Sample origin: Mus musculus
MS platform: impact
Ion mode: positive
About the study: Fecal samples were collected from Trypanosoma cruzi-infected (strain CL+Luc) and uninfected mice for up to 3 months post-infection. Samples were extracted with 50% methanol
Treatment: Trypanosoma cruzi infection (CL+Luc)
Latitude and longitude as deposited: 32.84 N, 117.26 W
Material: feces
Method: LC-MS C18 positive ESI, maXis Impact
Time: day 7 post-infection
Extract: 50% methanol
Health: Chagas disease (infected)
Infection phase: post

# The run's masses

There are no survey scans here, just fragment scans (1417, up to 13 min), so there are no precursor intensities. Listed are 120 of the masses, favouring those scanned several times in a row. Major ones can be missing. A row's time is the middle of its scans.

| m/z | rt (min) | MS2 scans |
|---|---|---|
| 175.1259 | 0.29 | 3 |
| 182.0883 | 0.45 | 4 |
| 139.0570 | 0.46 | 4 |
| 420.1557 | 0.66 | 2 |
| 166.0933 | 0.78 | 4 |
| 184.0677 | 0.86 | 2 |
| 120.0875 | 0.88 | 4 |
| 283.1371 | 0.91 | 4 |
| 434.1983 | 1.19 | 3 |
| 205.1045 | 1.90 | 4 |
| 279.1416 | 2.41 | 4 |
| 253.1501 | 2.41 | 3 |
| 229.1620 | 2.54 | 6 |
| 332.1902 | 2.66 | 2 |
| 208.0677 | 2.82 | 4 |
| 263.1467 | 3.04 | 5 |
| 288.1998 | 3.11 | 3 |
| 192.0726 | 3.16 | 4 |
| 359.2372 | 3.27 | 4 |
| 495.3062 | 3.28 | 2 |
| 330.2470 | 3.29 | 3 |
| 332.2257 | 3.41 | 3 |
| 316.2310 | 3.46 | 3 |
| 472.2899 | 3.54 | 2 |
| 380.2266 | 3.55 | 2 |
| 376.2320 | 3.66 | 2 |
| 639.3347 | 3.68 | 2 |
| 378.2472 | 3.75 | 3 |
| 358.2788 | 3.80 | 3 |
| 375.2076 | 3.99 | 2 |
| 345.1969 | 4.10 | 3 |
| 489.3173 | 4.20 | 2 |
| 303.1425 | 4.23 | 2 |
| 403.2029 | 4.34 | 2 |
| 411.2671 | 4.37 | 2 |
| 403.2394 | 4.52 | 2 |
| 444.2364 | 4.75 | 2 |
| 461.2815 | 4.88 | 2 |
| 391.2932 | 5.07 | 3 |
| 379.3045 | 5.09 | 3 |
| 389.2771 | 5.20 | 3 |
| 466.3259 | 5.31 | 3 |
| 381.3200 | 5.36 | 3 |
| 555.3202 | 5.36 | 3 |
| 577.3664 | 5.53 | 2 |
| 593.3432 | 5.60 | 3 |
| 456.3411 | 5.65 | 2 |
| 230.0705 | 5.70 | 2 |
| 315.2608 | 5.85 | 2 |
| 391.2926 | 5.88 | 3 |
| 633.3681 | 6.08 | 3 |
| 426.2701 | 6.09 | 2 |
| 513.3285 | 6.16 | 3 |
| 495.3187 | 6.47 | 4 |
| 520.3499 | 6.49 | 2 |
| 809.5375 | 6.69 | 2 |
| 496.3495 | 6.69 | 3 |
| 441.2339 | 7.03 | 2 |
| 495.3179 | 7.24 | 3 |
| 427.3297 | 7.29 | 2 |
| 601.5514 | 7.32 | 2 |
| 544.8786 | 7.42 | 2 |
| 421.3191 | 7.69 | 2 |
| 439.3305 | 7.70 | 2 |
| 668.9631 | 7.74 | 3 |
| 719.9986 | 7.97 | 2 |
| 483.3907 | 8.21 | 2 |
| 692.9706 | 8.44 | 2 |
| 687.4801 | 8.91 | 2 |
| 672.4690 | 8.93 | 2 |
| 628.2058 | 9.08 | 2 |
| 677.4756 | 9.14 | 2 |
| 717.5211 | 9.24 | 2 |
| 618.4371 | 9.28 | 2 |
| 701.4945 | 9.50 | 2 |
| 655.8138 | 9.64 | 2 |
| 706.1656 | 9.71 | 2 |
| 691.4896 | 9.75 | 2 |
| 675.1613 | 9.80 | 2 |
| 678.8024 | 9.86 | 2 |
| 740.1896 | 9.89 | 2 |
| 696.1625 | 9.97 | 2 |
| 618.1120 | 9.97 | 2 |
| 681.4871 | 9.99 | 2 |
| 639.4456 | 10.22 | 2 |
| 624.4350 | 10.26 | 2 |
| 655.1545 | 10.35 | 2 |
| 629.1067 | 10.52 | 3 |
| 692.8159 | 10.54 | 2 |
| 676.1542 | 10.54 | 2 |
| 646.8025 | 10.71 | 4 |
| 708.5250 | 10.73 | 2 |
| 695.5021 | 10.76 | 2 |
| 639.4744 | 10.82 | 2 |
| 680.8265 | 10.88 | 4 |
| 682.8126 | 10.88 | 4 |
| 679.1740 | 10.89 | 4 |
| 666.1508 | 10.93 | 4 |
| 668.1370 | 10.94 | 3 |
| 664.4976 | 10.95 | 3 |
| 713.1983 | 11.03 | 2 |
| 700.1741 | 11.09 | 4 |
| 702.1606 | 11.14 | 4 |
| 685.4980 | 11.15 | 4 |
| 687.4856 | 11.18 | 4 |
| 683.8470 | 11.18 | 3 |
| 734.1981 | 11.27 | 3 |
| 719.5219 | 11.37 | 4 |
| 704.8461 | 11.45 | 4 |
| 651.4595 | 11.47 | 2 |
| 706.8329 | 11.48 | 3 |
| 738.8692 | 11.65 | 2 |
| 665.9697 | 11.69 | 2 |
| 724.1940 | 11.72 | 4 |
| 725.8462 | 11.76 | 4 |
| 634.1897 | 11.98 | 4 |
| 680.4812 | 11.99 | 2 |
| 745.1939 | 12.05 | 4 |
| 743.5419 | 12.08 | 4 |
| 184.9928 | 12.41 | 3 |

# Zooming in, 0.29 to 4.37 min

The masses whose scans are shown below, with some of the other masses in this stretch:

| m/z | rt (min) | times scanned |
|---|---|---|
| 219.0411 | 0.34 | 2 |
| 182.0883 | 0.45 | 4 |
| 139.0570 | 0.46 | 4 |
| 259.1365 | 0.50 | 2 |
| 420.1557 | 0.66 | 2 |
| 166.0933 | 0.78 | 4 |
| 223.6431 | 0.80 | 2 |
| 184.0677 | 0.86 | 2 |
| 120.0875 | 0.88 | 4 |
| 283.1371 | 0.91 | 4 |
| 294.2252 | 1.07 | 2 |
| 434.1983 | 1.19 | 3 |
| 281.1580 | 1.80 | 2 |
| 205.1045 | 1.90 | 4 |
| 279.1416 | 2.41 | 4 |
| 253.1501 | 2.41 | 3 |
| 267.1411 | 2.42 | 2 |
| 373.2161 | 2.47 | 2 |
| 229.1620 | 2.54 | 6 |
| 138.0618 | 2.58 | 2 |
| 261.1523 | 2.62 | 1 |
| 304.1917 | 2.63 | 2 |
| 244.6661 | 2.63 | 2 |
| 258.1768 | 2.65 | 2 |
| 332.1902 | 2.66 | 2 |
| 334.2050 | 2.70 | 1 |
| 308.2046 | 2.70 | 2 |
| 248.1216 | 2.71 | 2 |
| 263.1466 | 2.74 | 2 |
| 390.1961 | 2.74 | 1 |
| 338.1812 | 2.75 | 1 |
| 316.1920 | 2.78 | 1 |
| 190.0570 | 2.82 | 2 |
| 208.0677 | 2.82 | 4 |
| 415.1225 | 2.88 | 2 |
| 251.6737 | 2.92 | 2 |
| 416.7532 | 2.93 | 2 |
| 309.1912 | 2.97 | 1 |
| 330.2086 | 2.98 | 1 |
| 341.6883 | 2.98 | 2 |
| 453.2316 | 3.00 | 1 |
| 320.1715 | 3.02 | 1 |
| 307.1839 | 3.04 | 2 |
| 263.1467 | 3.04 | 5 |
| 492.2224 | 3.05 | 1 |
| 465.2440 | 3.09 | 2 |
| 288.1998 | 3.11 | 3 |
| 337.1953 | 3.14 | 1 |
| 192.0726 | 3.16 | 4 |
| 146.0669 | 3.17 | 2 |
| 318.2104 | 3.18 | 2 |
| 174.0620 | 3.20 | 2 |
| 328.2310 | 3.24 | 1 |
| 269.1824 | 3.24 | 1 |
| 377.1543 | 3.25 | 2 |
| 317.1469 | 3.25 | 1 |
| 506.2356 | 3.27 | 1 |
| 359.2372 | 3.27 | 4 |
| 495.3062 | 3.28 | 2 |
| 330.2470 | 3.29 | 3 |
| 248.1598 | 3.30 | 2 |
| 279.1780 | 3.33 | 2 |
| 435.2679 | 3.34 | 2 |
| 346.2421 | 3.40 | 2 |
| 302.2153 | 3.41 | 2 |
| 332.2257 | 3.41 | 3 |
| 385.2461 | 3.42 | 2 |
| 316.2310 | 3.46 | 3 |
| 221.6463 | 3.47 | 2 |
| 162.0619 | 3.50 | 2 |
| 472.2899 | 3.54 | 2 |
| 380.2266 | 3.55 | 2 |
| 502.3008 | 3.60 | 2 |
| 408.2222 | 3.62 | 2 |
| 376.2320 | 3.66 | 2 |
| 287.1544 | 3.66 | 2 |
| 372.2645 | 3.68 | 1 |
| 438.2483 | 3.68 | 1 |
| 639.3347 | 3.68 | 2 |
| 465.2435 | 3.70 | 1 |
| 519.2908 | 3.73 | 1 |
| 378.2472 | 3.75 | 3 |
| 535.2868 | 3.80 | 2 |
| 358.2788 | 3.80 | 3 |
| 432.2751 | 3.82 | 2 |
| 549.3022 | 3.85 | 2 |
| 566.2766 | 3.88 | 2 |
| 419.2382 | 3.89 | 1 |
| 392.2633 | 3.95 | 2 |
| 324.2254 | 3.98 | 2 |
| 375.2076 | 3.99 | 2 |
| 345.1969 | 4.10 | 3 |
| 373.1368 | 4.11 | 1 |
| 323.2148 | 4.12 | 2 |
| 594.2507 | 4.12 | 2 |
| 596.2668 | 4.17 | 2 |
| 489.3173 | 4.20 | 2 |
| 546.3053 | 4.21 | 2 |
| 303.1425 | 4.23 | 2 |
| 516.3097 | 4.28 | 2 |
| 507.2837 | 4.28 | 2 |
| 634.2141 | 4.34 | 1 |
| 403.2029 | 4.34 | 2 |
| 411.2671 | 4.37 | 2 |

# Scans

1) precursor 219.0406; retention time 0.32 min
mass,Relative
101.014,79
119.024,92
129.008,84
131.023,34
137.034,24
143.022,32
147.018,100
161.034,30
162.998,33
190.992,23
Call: Precursor ion composition C10H7N2O4+; no structure assigned.
Annotated peaks: 137.034: C6H5N2O2+ (loss of C4H2O2)

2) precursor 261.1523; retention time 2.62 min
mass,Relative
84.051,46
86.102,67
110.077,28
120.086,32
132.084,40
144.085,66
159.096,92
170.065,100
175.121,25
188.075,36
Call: Unknown.

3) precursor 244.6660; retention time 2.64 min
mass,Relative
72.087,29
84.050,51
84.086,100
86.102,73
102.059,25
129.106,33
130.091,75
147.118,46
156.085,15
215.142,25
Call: Unknown.

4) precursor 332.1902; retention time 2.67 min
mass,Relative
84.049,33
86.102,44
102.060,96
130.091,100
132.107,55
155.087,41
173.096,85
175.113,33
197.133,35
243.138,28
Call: Ion formula probably C19H26NO4+. A better scan would help confirm this. Much of the strong signal is not assigned to this ion.

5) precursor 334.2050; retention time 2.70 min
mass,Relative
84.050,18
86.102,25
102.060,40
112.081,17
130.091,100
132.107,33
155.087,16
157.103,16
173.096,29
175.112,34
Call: Fragments with one fitting formula: 157.103 C12H13+, 155.087 C12H11+.

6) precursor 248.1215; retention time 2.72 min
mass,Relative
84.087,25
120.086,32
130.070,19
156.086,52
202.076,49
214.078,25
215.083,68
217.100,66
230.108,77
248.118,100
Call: Reads as metal adduct ion.

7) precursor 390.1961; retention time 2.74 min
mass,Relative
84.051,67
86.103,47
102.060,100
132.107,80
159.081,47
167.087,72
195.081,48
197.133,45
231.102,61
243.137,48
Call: No confident match or formula.

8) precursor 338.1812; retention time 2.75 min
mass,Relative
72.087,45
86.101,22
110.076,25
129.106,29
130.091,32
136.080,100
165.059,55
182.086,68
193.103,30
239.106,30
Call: No confident match or formula.

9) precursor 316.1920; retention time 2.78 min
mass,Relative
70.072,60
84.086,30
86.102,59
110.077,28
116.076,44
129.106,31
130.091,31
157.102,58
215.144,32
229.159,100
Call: Unassigned.

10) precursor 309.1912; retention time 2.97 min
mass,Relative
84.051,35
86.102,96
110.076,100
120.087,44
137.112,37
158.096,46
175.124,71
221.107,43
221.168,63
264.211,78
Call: Ion formula probably C15H25N4O3+. A better scan would help confirm this. Much of the strong signal is not assigned to this ion.

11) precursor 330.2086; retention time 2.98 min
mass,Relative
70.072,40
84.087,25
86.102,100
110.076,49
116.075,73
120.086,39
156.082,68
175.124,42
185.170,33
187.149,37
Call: Fragments with one fitting formula: 156.082 C11H10N+.

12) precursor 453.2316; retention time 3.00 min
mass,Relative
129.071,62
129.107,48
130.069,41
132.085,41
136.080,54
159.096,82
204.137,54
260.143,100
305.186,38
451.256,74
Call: Fragments with one fitting formula: 129.071 C10H9+.

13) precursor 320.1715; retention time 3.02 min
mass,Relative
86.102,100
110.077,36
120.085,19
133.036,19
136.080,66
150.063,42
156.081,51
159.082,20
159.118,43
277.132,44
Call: Ion formula probably C15H22N5O3+. The call may need more than this one scan. Much of the strong signal is not assigned to this ion.

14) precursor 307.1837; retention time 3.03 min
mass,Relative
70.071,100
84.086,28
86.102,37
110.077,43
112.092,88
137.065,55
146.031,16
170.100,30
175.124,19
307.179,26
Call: No annotation.

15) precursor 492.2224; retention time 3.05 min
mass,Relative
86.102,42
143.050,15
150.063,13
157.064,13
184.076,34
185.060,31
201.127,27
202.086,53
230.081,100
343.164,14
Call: Unknown.

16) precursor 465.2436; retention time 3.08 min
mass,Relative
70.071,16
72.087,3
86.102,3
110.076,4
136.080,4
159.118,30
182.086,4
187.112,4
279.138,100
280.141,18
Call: Tentative formulas, best first: C24H37N2O5S+, score 0.09.

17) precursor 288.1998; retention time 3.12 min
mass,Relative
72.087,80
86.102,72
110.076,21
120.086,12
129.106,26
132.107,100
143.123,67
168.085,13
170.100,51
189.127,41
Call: Ion formula probably C18H26NO2+. Possibly formed in the source. Much of the strong signal is not assigned to this ion.

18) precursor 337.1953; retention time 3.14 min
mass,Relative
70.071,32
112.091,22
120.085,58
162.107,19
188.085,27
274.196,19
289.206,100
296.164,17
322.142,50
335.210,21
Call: Probably not a sample metabolite as such: calcium adduct ion, CaC14H35NO3S+.

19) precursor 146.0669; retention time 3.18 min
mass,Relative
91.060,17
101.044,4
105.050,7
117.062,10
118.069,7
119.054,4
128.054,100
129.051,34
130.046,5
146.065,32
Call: Ion C6H12NOS+, likely [M+H]+ of C6H11NOS; structure open.
Annotated peaks: 146.065: precursor; 128.054: C6H10NS+ (loss of H2O); 118.069: C5H12NS+ (loss of CO)

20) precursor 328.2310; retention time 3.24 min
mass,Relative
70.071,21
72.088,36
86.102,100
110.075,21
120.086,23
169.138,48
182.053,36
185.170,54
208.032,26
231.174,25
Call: No annotation.

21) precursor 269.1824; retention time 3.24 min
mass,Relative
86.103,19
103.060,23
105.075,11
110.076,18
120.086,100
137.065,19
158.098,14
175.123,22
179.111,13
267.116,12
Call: Unknown.

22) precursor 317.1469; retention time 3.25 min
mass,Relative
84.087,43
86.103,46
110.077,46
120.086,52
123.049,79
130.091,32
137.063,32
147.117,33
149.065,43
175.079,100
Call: Ion formula probably C15H22N2NaO4+. Another ion of the same compound would help confirm this. Much of the strong signal is not assigned to this ion.

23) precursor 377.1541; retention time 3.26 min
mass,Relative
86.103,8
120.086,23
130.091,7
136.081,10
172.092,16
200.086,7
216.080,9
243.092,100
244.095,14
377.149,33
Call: Tentative formulas, best first: C19H25N2O4S+, score 0.26.

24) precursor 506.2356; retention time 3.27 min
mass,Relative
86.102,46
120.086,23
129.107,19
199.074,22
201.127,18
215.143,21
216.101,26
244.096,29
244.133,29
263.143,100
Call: Unknown.

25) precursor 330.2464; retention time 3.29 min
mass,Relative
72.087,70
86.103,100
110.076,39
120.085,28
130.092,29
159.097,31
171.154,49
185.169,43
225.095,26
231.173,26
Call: No annotation.

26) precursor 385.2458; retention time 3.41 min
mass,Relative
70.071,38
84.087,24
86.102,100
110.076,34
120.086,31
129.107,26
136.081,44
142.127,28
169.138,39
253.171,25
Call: Ion formula probably C18H33N4O5+. A better scan would help confirm this. Much of the strong signal is not assigned to this ion.

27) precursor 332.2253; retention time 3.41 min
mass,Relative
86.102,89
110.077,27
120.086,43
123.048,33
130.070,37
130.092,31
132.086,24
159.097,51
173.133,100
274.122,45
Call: Ion formula probably C20H30NO3+. The call may need more than this one scan. Much of the strong signal is not assigned to this ion.

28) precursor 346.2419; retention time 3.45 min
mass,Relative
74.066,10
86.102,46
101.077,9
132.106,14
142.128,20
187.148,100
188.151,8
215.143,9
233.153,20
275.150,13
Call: Ion formula probably C21H32NO3+. A better scan would help confirm this.
Annotated peaks: 233.153: C15H21O2+; 215.143: C15H19O+; 187.148: C14H19+

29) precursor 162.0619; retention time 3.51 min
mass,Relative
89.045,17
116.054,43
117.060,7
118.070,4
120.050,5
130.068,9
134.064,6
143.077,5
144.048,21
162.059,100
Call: Ion C6H12NO2S+, likely [M+H]+ of C6H11NO2S; structure open.
Annotated peaks: 162.059: precursor; 144.048: C6H10NOS+ (loss of H2O); 134.064: C5H12NOS+ (loss of CO); 120.050: C4H10NOS+ (loss of C2H2O); 118.070: C5H12NS+ (loss of CO2); 116.054: C5H10NS+ (loss of CH2O2)

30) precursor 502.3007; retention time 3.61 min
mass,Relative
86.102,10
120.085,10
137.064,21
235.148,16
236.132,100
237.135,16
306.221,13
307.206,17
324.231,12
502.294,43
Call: Tentative formulas, best first: C29H44NO4S+, score 0.39.

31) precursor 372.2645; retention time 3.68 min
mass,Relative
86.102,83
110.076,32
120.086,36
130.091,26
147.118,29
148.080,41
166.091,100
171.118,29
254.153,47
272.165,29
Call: Fragments with one fitting formula: 171.118 C13H15+, 147.118 C11H15+.

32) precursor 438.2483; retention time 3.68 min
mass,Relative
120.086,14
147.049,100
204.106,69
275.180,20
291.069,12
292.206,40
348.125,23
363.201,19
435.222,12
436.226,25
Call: Tentative formulas, best first: C27H36NO2S+, score 0.17.

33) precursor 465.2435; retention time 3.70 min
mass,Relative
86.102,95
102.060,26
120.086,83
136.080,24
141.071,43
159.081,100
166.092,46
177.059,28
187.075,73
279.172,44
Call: Fragments with one fitting formula: 141.071 C11H9+.

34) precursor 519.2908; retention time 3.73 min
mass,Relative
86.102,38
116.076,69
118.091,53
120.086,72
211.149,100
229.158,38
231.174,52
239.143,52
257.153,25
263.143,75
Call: Unknown.

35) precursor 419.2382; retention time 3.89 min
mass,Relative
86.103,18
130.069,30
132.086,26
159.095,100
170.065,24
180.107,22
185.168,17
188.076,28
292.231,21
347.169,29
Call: Tentative formulas, best first: C23H35N2O3S+, score 0.17.

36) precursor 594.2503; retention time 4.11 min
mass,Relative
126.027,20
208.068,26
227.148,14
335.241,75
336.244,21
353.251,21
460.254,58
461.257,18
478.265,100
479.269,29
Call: Ion C26H44NO10S2+, likely [M+H]+ of C26H43NO10S2; structure open. Likely class: Steroids and steroid derivatives.
Ranked candidates for C26H43NO10S2 [M+H]+: CC(CCC(=O)NCCS(=O)(=O)O)C1CCC2C3C(=O)CC4CC(OS(=O)(=O)O)CCC4(C)C3CC(O)C12C (in silico) (0.04); CC(CCC(=O)NCCS(=O)(=O)O)C1CCC2C3C(OS(=O)(=O)O)CC4CC(=O)CCC4(C)C3CC(O)C12C (in silico) (0.03); CC(CCC(=O)NCCS(=O)(=O)O)C1CCC2C3C(O)CC4CC(=O)CCC4(C)C3CC(OS(=O)(=O)O)C12C (in silico) (0.03); other (0.90)
Annotated peaks: 227.148: C13H23OS+

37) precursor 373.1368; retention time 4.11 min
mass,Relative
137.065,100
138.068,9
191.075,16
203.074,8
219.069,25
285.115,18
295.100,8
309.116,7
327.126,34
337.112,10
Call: Probably not a sample metabolite as such: calcium adduct ion, CaC12H29O10+.

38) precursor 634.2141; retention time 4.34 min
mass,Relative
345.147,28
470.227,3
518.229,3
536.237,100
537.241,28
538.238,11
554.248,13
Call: Precursor loses HPO3 to 554.248, H3PO4 to 536.237. Tentative formulas, best first: C23H41NO17P+, score 0.11.

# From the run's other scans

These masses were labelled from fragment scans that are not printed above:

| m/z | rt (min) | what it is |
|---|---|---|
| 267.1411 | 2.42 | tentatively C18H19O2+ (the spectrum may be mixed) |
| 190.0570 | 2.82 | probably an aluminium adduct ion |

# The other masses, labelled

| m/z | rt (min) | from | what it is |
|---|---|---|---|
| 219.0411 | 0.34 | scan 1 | C10H7N2O4+ |
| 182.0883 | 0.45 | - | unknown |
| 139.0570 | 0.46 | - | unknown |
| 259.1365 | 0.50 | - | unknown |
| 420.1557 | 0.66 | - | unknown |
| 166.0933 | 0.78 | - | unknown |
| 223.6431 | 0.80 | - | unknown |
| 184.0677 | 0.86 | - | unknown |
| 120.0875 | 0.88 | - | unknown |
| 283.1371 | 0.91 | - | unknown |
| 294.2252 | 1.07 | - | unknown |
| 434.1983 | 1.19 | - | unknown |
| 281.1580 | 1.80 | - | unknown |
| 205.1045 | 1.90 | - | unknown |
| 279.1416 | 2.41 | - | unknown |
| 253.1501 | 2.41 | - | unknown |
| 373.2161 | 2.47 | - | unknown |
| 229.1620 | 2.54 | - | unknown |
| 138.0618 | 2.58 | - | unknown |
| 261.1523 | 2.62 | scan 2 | unknown |
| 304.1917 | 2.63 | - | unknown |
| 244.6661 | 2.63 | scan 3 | unknown |
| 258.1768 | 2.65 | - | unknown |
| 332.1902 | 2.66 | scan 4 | tentatively C19H26NO4+ (the spectrum may be mixed) |
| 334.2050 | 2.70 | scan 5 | unknown |
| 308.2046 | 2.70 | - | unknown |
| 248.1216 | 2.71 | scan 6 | probably a metal adduct ion |
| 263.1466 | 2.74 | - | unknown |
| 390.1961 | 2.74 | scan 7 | unknown |
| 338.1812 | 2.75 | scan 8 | unknown |
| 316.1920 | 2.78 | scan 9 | unknown |
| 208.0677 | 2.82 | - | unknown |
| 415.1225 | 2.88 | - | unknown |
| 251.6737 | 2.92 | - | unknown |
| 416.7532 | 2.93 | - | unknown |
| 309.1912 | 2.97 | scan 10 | tentatively C15H25N4O3+ (the spectrum may be mixed) |
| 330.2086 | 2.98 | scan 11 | unknown |
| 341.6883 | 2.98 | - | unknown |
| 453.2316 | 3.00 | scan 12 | unknown |
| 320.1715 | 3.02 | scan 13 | tentatively C15H22N5O3+ (the spectrum may be mixed) |
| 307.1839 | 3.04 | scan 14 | unknown |
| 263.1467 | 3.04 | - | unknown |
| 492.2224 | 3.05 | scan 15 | unknown |
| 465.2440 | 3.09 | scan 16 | unknown |
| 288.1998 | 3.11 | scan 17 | tentatively C18H26NO2+ (the spectrum may be mixed) |
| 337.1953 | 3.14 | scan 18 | probably a calcium adduct ion |
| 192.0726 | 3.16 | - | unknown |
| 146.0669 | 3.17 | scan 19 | probably C6H11NOS [M+H]+ |
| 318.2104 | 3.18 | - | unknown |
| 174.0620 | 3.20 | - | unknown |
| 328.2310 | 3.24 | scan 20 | unknown |
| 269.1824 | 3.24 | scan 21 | unknown |
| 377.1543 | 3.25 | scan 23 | unknown |
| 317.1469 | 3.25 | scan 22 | tentatively C15H22N2NaO4+ (the spectrum may be mixed) |
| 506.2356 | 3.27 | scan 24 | unknown |
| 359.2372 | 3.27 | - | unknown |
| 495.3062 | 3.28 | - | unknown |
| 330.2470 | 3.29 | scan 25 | unknown |
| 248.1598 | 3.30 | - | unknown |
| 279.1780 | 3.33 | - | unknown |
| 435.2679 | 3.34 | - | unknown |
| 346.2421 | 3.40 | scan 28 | tentatively C21H32NO3+ |
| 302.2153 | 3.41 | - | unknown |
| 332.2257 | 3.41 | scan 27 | tentatively C20H30NO3+ (the spectrum may be mixed) |
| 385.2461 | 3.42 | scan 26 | tentatively C18H33N4O5+ (the spectrum may be mixed) |
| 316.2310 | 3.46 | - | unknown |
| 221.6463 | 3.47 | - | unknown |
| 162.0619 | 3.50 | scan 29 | probably C6H11NO2S [M+H]+ |
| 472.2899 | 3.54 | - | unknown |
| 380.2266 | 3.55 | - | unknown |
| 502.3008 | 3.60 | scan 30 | unknown |
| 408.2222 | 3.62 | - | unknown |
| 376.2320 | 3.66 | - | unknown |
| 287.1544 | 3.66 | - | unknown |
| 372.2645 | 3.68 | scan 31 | unknown |
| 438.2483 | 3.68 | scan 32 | unknown |
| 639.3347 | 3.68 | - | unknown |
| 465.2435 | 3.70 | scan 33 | unknown |
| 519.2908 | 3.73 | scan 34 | unknown |
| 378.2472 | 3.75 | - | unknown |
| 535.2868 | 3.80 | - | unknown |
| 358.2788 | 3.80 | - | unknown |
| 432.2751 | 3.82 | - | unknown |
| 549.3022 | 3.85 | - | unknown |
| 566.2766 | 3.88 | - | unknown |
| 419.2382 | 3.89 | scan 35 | unknown |
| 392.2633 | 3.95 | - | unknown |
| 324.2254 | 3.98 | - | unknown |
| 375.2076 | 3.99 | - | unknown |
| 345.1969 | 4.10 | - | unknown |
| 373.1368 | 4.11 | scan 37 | probably a calcium adduct ion |
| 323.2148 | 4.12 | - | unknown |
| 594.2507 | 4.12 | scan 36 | probably C26H43NO10S2 [M+H]+ |
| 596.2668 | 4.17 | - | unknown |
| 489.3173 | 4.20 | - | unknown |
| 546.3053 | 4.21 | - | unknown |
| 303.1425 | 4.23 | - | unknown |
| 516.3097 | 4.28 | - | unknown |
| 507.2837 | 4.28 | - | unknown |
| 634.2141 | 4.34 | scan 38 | unknown |
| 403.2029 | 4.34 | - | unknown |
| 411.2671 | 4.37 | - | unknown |